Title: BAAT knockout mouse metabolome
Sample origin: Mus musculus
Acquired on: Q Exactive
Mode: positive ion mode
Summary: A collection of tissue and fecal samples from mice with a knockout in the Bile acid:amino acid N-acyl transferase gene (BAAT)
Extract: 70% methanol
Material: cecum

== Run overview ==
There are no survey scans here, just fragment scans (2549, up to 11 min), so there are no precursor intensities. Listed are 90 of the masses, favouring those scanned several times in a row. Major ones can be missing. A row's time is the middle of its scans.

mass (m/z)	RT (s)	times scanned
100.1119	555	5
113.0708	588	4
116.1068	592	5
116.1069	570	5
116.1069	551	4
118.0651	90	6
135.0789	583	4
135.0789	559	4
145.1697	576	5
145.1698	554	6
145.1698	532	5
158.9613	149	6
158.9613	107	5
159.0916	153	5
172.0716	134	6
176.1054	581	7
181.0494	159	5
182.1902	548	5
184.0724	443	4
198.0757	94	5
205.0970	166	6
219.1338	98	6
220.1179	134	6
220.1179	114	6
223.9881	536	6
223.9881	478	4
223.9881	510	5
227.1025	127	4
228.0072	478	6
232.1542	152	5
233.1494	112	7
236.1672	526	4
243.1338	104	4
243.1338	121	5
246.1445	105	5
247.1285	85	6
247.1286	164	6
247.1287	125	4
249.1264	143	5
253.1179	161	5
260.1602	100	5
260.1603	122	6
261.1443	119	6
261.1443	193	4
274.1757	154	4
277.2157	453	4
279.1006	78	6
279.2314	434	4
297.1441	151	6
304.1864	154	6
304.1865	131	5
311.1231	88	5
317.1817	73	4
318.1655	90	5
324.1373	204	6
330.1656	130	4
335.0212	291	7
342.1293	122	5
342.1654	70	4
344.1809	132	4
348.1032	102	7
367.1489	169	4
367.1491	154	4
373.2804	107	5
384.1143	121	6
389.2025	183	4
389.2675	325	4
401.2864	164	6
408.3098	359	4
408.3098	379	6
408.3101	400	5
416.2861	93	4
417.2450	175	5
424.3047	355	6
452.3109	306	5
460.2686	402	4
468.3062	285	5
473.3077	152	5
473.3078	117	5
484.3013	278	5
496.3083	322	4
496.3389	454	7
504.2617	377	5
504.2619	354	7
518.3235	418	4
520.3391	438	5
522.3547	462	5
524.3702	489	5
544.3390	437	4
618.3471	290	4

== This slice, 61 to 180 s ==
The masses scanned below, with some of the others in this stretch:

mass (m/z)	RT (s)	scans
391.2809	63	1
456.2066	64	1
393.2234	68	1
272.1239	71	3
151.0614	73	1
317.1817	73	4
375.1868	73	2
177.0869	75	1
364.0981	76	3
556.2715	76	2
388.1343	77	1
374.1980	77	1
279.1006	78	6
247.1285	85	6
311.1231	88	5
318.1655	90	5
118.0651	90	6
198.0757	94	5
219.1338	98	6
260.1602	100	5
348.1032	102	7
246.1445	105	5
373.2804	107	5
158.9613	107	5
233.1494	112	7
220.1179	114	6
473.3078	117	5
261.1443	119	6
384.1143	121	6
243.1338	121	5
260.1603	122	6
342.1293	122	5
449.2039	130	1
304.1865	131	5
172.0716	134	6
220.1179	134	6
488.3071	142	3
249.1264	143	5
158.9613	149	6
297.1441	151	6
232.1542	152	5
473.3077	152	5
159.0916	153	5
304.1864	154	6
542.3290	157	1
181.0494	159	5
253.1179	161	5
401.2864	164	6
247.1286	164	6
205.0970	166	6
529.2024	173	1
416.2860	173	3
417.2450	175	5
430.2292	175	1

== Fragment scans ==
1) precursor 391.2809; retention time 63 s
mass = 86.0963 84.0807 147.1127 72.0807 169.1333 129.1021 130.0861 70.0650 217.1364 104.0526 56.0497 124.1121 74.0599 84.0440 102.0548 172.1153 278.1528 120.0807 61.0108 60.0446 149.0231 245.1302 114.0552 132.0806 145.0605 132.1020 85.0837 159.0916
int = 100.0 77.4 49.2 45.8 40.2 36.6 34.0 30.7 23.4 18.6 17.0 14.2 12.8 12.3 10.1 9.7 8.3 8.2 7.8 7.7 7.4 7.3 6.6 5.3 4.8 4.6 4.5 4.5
By mass alone: 169.1333 C9H17N2O+, 147.1127 C6H15N2O2+, 132.0806 C9H10N+, 130.0861 C6H12NO2+, 129.1021 C6H13N2O+, 124.1121 C8H14N+, 120.0807 C8H10N+, 114.0552 C5H8NO2+, 102.0548 C4H8NO2+, 86.0963 C5H12N+, 84.0807 C5H10N+, 84.0440 C4H6NO+, 74.0599 C3H8NO+, 72.0807 C4H10N+, 70.0650 C4H8N+, 60.0446 C2H6NO+, 56.0497 C3H6N+. Possible markers: 86.0963 (leucine or isoleucine immonium), 84.0807 (lysine or pipecolate immonium), 70.0650 (proline immonium). Formula candidates: C20H35N6O2+, score 0.19. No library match.

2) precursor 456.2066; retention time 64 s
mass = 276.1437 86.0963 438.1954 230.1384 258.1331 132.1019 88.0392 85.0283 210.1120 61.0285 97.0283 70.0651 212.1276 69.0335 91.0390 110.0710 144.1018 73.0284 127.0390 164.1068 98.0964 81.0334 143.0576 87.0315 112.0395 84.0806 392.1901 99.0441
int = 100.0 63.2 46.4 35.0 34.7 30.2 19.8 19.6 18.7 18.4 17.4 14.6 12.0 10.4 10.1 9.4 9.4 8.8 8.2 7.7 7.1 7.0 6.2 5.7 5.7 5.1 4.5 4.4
The ion is C18H34NO12+.
Assigned peaks: 61.0285 C2H5O2+; 69.0335 C4H5O+; 70.0651 C4H8N+; 73.0284 C3H5O2+; 81.0334 C5H5O+; 84.0806 C5H10N+; 85.0283 C4H5O2+; 86.0963 C5H12N+; 88.0392 C3H6NO2+; 91.0390 C3H7O3+; 97.0283 C5H5O2+; 98.0964 C6H12N+; 99.0441 C5H7O2+; 112.0395 C5H6NO2+; 127.0390 C6H7O3+; 132.1019 C6H14NO2+; 144.1018 C7H14NO2+; 164.1068 C10H14NO+; 210.1120 C11H16NO3+; 212.1276 C11H18NO3+; 230.1384 C11H20NO4+; 258.1331 C12H20NO5+; 276.1437 C12H22NO6+; 392.1901 C17H30NO9+ loss of CH2O2 + H2O; 438.1954 C18H32NO11+ loss of H2O

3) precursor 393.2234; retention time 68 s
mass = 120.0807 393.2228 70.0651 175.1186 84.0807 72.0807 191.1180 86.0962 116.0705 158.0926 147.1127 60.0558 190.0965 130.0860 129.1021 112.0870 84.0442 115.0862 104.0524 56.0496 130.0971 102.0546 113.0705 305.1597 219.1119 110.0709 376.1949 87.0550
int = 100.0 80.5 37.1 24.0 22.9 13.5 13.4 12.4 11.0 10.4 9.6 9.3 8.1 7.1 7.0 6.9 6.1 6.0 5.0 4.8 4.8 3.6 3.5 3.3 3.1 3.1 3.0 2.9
Tentatively Ala-Phe-Arg, CC(N)C(=O)NC(Cc1ccccc1)C(=O)NC(CCCN=C(N)N)C(=O)O or a related isomer (C18H28N6O4, [M+H]+). Class: Polypeptides.
Assigned peaks: 56.0496 C3H6N+; 70.0651 C4H8N+; 72.0807 C4H10N+; 84.0442 C4H6NO+; 84.0807 C5H10N+; 86.0962 C5H12N+; 112.0870 C5H10N3+; 115.0862 C5H11N2O+; 116.0705 C5H10NO2+; 120.0807 C8H10N+; 129.1021 C6H13N2O+; 130.0860 C6H12NO2+; 130.0971 C5H12N3O+; 147.1127 C6H15N2O2+; 158.0926 C6H12N3O2+; 175.1186 C6H15N4O2+; 190.0965 C10H12N3O+; 191.1180 C11H15N2O+; 393.2228 precursor
Possible structures for C18H28N6O4 [M+H]+ (probability): 0.35 Ala-Phe-Arg, CC(N)C(=O)NC(Cc1ccccc1)C(=O)NC(CCCN=C(N)N)C(=O)O; 0.13 Phe-Ala-Arg, CC(NC(=O)C(N)Cc1ccccc1)C(=O)NC(CCCNC(=N)N)C(=O)O; 0.52 something else

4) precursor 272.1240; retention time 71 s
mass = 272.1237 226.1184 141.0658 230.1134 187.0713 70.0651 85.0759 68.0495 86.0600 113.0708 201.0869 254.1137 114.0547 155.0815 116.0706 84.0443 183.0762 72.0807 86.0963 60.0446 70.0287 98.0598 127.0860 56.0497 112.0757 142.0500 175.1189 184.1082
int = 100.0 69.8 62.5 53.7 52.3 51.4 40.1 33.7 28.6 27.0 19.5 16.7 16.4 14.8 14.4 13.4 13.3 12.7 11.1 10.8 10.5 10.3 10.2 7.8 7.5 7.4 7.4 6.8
The ion is C11H18N3O5+.
Assigned peaks: 56.0497 C3H6N+; 60.0446 C2H6NO+; 68.0495 C4H6N+; 70.0287 C3H4NO+; 70.0651 C4H8N+; 72.0807 C4H10N+; 84.0443 C4H6NO+; 85.0759 C4H9N2+; 86.0600 C4H8NO+; 86.0963 C5H12N+; 98.0598 C5H8NO+; 112.0757 C6H10NO+; 113.0708 C5H9N2O+; 114.0547 C5H8NO2+; 116.0706 C5H10NO2+; 127.0860 C6H11N2O+; 141.0658 C6H9N2O2+; 142.0500 C6H8NO3+; 155.0815 C7H11N2O2+; 183.0762 C8H11N2O3+ loss of C3H7NO2; 184.1082 C8H14N3O2+ loss of C3H4O3; 187.0713 C7H11N2O4+ loss of C4H7NO; 201.0869 C8H13N2O4+ loss of C3H5NO; 226.1184 C10H16N3O3+ loss of CH2O2; 230.1134 C9H16N3O4+ loss of C2H2O; 254.1137 C11H16N3O4+ loss of H2O; 272.1237 precursor

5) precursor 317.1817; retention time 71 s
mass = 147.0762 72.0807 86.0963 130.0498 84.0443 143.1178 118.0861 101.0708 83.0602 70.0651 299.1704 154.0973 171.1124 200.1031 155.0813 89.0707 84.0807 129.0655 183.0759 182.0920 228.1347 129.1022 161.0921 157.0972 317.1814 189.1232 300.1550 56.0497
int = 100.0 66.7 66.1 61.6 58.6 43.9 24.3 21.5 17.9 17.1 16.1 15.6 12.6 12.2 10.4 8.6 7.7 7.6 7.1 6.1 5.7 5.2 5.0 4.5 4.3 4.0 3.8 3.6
Likely formula C13H24N4O5 ([M+H]+, ion C13H25N4O5+).
Assigned peaks: 70.0651 C4H8N+; 72.0807 C4H10N+; 83.0602 C4H7N2+; 84.0443 C4H6NO+; 84.0807 C5H10N+; 86.0963 C5H12N+; 89.0707 C3H9N2O+; 101.0708 C4H9N2O+; 118.0861 C5H12NO2+; 129.0655 C5H9N2O2+; 129.1022 C6H13N2O+; 130.0498 C5H8NO3+; 143.1178 C7H15N2O+; 147.0762 C5H11N2O3+; 154.0973 C7H12N3O+; 155.0813 C7H11N2O2+; 157.0972 C7H13N2O2+; 161.0921 C6H13N2O3+; 171.1124 C8H15N2O2+; 182.0920 C8H12N3O2+; 183.0759 C8H11N2O3+; 189.1232 C8H17N2O3+; 200.1031 C8H14N3O3+; 228.1347 C10H18N3O3+ loss of C3H7NO2; 299.1704 C13H23N4O4+ loss of H2O; 317.1814 precursor
Possible structures for C13H24N4O5 [M+H]+ (probability): 0.16 Gly-Leu-Gln, CC(C)CC(NC(=O)CN)C(=O)NC(CCC(N)=O)C(=O)O; 0.12 Gly-Ile-Gln, CCC(C)C(NC(=O)CN)C(=O)NC(CCC(N)=O)C(=O)O; 0.72 something else

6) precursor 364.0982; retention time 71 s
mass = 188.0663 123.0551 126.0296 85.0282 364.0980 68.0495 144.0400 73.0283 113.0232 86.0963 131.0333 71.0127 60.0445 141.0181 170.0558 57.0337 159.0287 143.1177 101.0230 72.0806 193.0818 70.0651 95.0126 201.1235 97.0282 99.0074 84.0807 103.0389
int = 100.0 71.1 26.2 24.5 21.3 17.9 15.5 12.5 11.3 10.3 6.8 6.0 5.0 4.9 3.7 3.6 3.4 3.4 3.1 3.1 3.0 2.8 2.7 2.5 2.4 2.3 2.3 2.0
Likely formula C12H17N3O10 ([M+H]+, ion C12H18N3O10+).
Assigned peaks: 60.0445 C2H6NO+; 68.0495 C4H6N+; 71.0127 C3H3O2+; 73.0283 C3H5O2+; 85.0282 C4H5O2+; 86.0963 C5H12N+; 113.0232 C5H5O3+; 123.0551 C6H7N2O+; 126.0296 C4H4N3O2+; 131.0333 C5H7O4+; 141.0181 C6H5O4+; 144.0400 C4H6N3O3+; 188.0663 C6H10N3O4+; 364.0980 precursor
Possible structures for C12H17N3O10 [M+H]+ (probability): 0.47 O=C(O)C1OC(OCCn2c([N+](=O)[O-])cnc2CO)C(O)C(O)C1O; 0.07 O=C(O)C1OC(OCc2ncc([N+](=O)[O-])n2CCO)C(O)C(O)C1O (in silico); 0.46 something else

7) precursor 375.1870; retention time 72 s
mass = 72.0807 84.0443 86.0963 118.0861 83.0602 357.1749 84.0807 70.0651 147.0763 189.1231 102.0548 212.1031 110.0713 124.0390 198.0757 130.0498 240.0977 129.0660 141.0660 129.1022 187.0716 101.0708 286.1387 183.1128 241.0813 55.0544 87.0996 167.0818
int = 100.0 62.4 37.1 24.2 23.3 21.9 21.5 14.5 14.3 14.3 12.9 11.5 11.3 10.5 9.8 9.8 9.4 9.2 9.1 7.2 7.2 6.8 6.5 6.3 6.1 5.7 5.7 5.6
Likely formula C15H26N4O7 ([M+H]+, ion C15H27N4O7+).
Assigned peaks: 55.0544 C4H7+; 70.0651 C4H8N+; 72.0807 C4H10N+; 83.0602 C4H7N2+; 84.0443 C4H6NO+; 84.0807 C5H10N+; 86.0963 C5H12N+; 101.0708 C4H9N2O+; 102.0548 C4H8NO2+; 110.0713 C5H8N3+; 118.0861 C5H12NO2+; 124.0390 C6H6NO2+; 129.0660 C5H9N2O2+; 129.1022 C6H13N2O+; 130.0498 C5H8NO3+; 141.0660 C6H9N2O2+; 147.0763 C5H11N2O3+; 167.0818 C8H11N2O2+; 183.1128 C9H15N2O2+; 187.0716 C7H11N2O4+; 189.1231 C8H17N2O3+; 198.0757 C9H12NO4+; 212.1031 C9H14N3O3+; 240.0977 C10H14N3O4+; 241.0813 C10H13N2O5+; 286.1387 C12H20N3O5+ loss of C3H7NO2
Possible structures for C15H26N4O7 [M+H]+ (probability): 0.44 Gln-Glu-Val, CC(C)C(NC(=O)C(CCC(=O)O)NC(=O)C(N)CCC(N)=O)C(=O)O; 0.07 Glu-Gln-Val, CC(C)C(NC(=O)C(CCC(N)=O)NC(=O)C(N)CCC(=O)O)C(=O)O; 0.05 Glu-Val-Gln, CC(C)C(NC(=O)C(N)CCC(=O)O)C(=O)NC(CCC(N)=O)C(=O)O; 0.44 something else

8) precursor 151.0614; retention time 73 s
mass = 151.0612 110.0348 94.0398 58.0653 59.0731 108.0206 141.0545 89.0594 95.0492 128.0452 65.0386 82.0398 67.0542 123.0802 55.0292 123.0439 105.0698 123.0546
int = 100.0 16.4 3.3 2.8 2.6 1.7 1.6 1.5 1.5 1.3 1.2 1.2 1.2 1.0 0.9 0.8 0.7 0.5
The ion is C6H7N4O+.
Assigned peaks: 55.0292 C2H3N2+ loss of C4H4N2O; 82.0398 C3H4N3+ loss of C3H3NO; 94.0398 C4H4N3+ loss of C2H3NO; 110.0348 C4H4N3O+ loss of C2H3N; 151.0612 precursor

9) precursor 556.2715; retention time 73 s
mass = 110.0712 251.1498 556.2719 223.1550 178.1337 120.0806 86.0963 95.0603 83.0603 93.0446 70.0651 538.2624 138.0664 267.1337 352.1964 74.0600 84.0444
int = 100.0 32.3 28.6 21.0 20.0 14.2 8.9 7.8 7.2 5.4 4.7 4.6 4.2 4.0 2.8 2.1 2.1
Likely formula C23H37N7O9 ([M+H]+, ion C23H38N7O9+).
Assigned peaks: 70.0651 C4H8N+; 83.0603 C4H7N2+; 86.0963 C5H12N+; 93.0446 C5H5N2+; 95.0603 C5H7N2+; 110.0712 C5H8N3+; 120.0806 C8H10N+; 138.0664 C6H8N3O+; 178.1337 C10H16N3+; 223.1550 C11H19N4O+; 251.1498 C12H19N4O2+; 267.1337 C13H19N2O4+; 538.2624 C23H36N7O8+ loss of H2O; 556.2719 precursor

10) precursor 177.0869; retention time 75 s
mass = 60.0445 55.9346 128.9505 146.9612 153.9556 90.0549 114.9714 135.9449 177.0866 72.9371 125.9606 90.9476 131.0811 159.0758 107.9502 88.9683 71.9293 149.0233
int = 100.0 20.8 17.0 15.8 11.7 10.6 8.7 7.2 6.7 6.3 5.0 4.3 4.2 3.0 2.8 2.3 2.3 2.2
The ion is C6H13N2O4+. Class: Carboxylic acids and derivatives. May be an in-source fragment.
Assigned peaks: 60.0445 C2H6NO+; 90.0549 C3H8NO2+ loss of C3H5NO2; 131.0811 C5H11N2O2+ loss of CH2O2; 177.0866 precursor

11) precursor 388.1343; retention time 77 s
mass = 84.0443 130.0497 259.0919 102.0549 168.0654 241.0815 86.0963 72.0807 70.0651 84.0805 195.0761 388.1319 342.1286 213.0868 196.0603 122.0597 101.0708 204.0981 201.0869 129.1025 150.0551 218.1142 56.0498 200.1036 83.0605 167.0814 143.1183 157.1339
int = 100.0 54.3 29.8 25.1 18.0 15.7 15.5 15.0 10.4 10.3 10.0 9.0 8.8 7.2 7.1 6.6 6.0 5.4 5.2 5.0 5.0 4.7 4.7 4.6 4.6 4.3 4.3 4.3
The ion is C15H22N3O9+. Class: Carboxylic acids and derivatives.
Assigned peaks: 56.0498 C3H6N+; 70.0651 C4H8N+; 72.0807 C4H10N+; 83.0605 C4H7N2+; 84.0443 C4H6NO+; 84.0805 C5H10N+; 86.0963 C5H12N+; 101.0708 C4H9N2O+; 102.0549 C4H8NO2+; 122.0597 C7H8NO+; 129.1025 C6H13N2O+; 130.0497 C5H8NO3+; 143.1183 C7H15N2O+; 150.0551 C8H8NO2+; 157.1339 C8H17N2O+; 167.0814 C8H11N2O2+; 168.0654 C8H10NO3+; 195.0761 C9H11N2O3+; 196.0603 C9H10NO4+; 200.1036 C8H14N3O3+; 201.0869 C8H13N2O4+; 204.0981 C7H14N3O4+; 213.0868 C9H13N2O4+; 241.0815 C10H13N2O5+; 259.0919 C10H15N2O6+; 342.1286 C14H20N3O7+ loss of CH2O2; 388.1319 precursor

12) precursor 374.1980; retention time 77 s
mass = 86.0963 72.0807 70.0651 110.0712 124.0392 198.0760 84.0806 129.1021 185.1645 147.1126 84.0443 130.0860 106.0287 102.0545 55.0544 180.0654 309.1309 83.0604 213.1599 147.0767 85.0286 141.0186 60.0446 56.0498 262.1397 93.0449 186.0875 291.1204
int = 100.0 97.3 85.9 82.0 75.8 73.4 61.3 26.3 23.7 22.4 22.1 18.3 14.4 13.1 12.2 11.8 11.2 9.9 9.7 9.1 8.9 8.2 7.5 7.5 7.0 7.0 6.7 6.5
By mass alone: 147.1126 C6H15N2O2+, 147.0767 C5H11N2O3+, 141.0186 C6H5O4+, 130.0860 C6H12NO2+, 129.1021 C6H13N2O+, 124.0392 C6H6NO2+, 110.0712 C5H8N3+, 102.0545 C4H8NO2+, 93.0449 C5H5N2+, 86.0963 C5H12N+, 85.0286 C4H5O2+, 84.0806 C5H10N+, 84.0443 C4H6NO+, 83.0604 C4H7N2+, 72.0807 C4H10N+, 70.0651 C4H8N+, 60.0446 C2H6NO+, 56.0498 C3H6N+, 55.0544 C4H7+. Possible markers: 110.0712 (histidine immonium), 86.0963 (leucine or isoleucine immonium), 84.0806 (lysine or pipecolate immonium). No confident formula. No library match.

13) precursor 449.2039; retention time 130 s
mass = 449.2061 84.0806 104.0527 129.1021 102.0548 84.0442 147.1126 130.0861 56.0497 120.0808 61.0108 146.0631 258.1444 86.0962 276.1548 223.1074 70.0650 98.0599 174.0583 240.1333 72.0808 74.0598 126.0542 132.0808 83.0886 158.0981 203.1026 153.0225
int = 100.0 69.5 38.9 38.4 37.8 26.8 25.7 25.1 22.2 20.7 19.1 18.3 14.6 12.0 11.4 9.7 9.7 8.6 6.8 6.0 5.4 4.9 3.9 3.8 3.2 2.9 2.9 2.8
Likely formula C18H32N4O7S ([M+H]+, ion C18H33N4O7S+).
Assigned peaks: 56.0497 C3H6N+; 61.0108 C2H5S+; 70.0650 C4H8N+; 72.0808 C4H10N+; 74.0598 C3H8NO+; 84.0442 C4H6NO+; 84.0806 C5H10N+; 86.0962 C5H12N+; 98.0599 C5H8NO+; 102.0548 C4H8NO2+; 104.0527 C4H10NS+; 120.0808 C8H10N+; 126.0542 C6H8NO2+; 129.1021 C6H13N2O+; 130.0861 C6H12NO2+; 132.0808 C9H10N+; 146.0631 C6H12NOS+; 147.1126 C6H15N2O2+; 174.0583 C7H12NO2S+; 203.1026 C8H15N2O4+; 223.1074 C11H15N2O3+; 240.1333 C11H18N3O3+; 258.1444 C11H20N3O4+; 276.1548 C11H22N3O5+; 449.2061 precursor
Possible structures for C18H32N4O7S [M+H]+ (probability): 0.21 CSCCC(NC(C)=O)C(=O)NC(CCC(=O)O)C(=O)NC(CCCCN)C(=O)O (in silico); 0.79 something else

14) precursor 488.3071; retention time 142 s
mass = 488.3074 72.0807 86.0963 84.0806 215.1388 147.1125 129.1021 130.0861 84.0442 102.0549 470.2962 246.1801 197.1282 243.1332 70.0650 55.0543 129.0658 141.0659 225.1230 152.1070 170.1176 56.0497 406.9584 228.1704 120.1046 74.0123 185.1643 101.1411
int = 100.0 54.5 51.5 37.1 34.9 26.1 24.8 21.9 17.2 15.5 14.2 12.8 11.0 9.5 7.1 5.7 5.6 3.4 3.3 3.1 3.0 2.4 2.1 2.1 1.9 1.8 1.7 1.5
Likely formula C22H41N5O7 ([M+H]+, ion C22H42N5O7+). Class: Polypeptides.
Assigned peaks: 55.0543 C4H7+; 56.0497 C3H6N+; 70.0650 C4H8N+; 72.0807 C4H10N+; 84.0442 C4H6NO+; 84.0806 C5H10N+; 86.0963 C5H12N+; 102.0549 C4H8NO2+; 129.0658 C5H9N2O2+; 129.1021 C6H13N2O+; 130.0861 C6H12NO2+; 141.0659 C6H9N2O2+; 147.1125 C6H15N2O2+; 152.1070 C9H14NO+; 170.1176 C9H16NO2+; 197.1282 C10H17N2O2+; 215.1388 C10H19N2O3+; 225.1230 C11H17N2O3+; 243.1332 C11H19N2O4+; 246.1801 C11H24N3O3+; 470.2962 C22H40N5O6+ loss of H2O; 488.3074 precursor
Possible structures for C22H41N5O7 [M+H]+ (probability): 0.15 CC(C)CC(NC(=O)C(N)CCC(=O)O)C(=O)NC(C(=O)NC(CCCCN)C(=O)O)C(C)C (in silico); 0.05 CCC(C)C(NC(=O)C(N)CCC(=O)O)C(=O)NC(C(=O)NC(CCCCN)C(=O)O)C(C)C (in silico); 0.80 something else

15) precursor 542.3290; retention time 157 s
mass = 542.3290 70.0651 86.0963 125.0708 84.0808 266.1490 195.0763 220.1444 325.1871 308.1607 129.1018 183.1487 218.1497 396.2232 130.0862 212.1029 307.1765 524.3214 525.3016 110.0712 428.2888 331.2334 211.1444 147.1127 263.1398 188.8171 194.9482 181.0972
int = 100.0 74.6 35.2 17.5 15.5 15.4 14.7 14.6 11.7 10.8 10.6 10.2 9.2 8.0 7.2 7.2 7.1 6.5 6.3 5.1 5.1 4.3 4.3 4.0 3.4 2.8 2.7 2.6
Likely formula C24H43N7O7 ([M+H]+, ion C24H44N7O7+).
Assigned peaks: 70.0651 C4H8N+; 84.0808 C5H10N+; 86.0963 C5H12N+; 110.0712 C5H8N3+; 125.0708 C6H9N2O+; 129.1018 C6H13N2O+; 130.0862 C6H12NO2+; 147.1127 C6H15N2O2+; 183.1487 C10H19N2O+; 195.0763 C9H11N2O3+; 211.1444 C11H19N2O2+; 212.1029 C9H14N3O3+; 218.1497 C9H20N3O3+; 220.1444 C12H18N3O+; 266.1490 C13H20N3O3+; 307.1765 C15H23N4O3+; 308.1607 C15H22N3O4+; 325.1871 C15H25N4O4+; 331.2334 C15H31N4O4+; 396.2232 C18H30N5O5+; 525.3016 C24H41N6O7+ loss of NH3; 542.3290 precursor
Possible structures for C24H43N7O7 [M+H]+ (probability): 0.15 CC(C)CC(NC(=O)C1CCCN1C(=O)C(N)CC(N)=O)C(=O)NC(C)C(=O)NC(CCCCN)C(=O)O (in silico); 0.85 something else

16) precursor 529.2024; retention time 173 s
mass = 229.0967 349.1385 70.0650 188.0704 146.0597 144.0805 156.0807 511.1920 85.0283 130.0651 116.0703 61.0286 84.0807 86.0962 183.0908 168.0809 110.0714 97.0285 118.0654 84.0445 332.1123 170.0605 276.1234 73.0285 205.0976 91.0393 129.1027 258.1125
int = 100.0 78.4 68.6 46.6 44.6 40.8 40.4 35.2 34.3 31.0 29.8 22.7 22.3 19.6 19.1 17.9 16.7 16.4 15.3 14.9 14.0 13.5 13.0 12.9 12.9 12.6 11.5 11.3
Likely formula C23H32N2O12 ([M+H]+, ion C23H33N2O12+).
Assigned peaks: 61.0286 C2H5O2+; 70.0650 C4H8N+; 73.0285 C3H5O2+; 84.0445 C4H6NO+; 84.0807 C5H10N+; 85.0283 C4H5O2+; 86.0962 C5H12N+; 91.0393 C3H7O3+; 97.0285 C5H5O2+; 116.0703 C5H10NO2+; 118.0654 C8H8N+; 129.1027 C6H13N2O+; 130.0651 C9H8N+; 144.0805 C10H10N+; 146.0597 C9H8NO+; 156.0807 C11H10N+; 168.0809 C12H10N+; 170.0605 C11H8NO+; 183.0908 C12H11N2+; 188.0704 C11H10NO2+; 205.0976 C11H13N2O2+; 229.0967 C13H13N2O2+; 258.1125 C15H16NO3+; 276.1234 C15H18NO4+; 332.1123 C17H18NO6+; 349.1385 C17H21N2O6+; 511.1920 C23H31N2O11+ loss of H2O

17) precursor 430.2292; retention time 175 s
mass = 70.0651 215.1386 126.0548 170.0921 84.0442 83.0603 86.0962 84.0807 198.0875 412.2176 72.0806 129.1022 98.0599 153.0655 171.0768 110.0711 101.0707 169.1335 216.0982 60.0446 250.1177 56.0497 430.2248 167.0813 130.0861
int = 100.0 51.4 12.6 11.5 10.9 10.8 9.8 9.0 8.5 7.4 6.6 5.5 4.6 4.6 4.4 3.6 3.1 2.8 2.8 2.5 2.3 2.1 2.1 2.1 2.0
Likely formula C18H31N5O7 ([M+H]+, ion C18H32N5O7+).
Assigned peaks: 70.0651 C4H8N+; 72.0806 C4H10N+; 83.0603 C4H7N2+; 84.0442 C4H6NO+; 84.0807 C5H10N+; 86.0962 C5H12N+; 98.0599 C5H8NO+; 126.0548 C6H8NO2+; 129.1022 C6H13N2O+; 153.0655 C7H9N2O2+; 170.0921 C7H12N3O2+; 171.0768 C7H11N2O3+; 198.0875 C8H12N3O3+; 215.1386 C10H19N2O3+; 412.2176 C18H30N5O6+ loss of H2O; 430.2248 precursor
Possible structures for C18H31N5O7 [M+H]+ (probability): 0.13 CC(C)C(NC(=O)C1CCCN1C(=O)C(CO)NC(=O)C(N)CCC(N)=O)C(=O)O (in silico); 0.87 something else

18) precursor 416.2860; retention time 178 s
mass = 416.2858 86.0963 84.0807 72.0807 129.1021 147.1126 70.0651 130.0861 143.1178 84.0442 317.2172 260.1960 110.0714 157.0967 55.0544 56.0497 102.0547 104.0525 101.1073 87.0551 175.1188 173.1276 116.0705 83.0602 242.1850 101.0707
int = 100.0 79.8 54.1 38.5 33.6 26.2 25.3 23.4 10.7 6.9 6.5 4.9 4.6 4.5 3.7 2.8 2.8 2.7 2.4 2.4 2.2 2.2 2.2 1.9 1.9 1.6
Level 3: related to the [M+H]+ ion of leucylvalyllysine, CC(C)CC(N)C(=O)NC(C(=O)NC(CCCCN)C(=O)O)C(C)C, with +C2H3NO (+57.0215 Da). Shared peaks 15, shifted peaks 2. So [M+H]+ of C19H37N5O5. The link is tentative.
Assigned peaks: 70.0651 C4H8N+; 72.0807 C4H10N+; 84.0442 C4H6NO+; 84.0807 C5H10N+; 86.0963 C5H12N+; 87.0551 C3H7N2O+; 101.0707 C4H9N2O+; 102.0547 C4H8NO2+; 110.0714 C5H8N3+; 116.0705 C5H10NO2+; 129.1021 C6H13N2O+; 130.0861 C6H12NO2+; 143.1178 C7H15N2O+; 147.1126 C6H15N2O2+; 260.1960 C12H26N3O3+; 317.2172 C14H29N4O4+ loss of C5H9NO; 416.2858 precursor

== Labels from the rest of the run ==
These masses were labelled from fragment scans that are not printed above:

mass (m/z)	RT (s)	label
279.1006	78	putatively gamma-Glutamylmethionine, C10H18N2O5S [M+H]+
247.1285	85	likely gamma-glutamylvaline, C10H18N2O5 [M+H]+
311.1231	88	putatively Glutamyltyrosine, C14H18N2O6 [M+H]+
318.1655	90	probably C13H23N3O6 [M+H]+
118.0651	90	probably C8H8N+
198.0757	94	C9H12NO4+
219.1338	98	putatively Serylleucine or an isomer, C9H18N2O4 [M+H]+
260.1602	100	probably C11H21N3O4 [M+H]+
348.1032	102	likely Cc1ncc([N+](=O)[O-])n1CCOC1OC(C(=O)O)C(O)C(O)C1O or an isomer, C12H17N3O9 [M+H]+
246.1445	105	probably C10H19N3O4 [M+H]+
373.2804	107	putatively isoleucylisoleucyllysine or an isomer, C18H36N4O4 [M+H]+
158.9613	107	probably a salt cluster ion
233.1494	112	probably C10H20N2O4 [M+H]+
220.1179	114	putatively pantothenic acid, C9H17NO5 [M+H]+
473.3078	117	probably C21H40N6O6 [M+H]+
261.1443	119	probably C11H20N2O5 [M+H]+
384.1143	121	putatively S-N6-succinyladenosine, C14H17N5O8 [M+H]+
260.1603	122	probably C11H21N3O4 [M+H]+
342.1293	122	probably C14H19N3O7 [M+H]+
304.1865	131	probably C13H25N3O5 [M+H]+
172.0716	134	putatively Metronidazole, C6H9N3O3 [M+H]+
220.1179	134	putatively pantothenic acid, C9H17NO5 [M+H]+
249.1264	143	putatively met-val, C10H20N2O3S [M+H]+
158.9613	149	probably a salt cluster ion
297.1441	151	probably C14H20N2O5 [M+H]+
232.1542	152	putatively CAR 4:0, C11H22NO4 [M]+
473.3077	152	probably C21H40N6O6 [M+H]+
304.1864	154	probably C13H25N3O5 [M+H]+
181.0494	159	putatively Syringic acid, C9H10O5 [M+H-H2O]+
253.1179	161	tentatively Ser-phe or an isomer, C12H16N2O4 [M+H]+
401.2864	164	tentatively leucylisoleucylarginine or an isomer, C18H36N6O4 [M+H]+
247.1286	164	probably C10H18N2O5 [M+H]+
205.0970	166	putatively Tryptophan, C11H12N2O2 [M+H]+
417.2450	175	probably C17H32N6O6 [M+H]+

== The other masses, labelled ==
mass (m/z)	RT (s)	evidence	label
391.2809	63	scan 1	not assigned
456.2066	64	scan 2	C18H34NO12+
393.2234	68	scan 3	tentatively Ala-Phe-Arg or an isomer, C18H28N6O4 [M+H]+
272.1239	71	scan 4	C11H18N3O5+
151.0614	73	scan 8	C6H7N4O+
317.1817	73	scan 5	probably C13H24N4O5 [M+H]+
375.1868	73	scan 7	probably C15H26N4O7 [M+H]+
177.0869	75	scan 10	C6H13N2O4+
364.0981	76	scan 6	probably C12H17N3O10 [M+H]+
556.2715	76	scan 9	probably C23H37N7O9 [M+H]+
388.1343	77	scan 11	C15H22N3O9+
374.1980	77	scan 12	not assigned
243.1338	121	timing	probably [M+H-NH3]+ of the molecule that gives 260.1603 (C11H21N3O4)
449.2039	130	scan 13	probably C18H32N4O7S [M+H]+
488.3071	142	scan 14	probably C22H41N5O7 [M+H]+
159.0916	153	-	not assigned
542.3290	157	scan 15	probably C24H43N7O7 [M+H]+
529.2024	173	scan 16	probably C23H32N2O12 [M+H]+
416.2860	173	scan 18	probably C19H37N5O5 [M+H]+
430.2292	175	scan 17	probably C18H31N5O7 [M+H]+

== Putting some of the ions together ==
- At 122 s, 2 masses probably come from one molecule, C11H21N3O4: 260.1603 [M+H]+ and 243.1338 [M+H-NH3]+.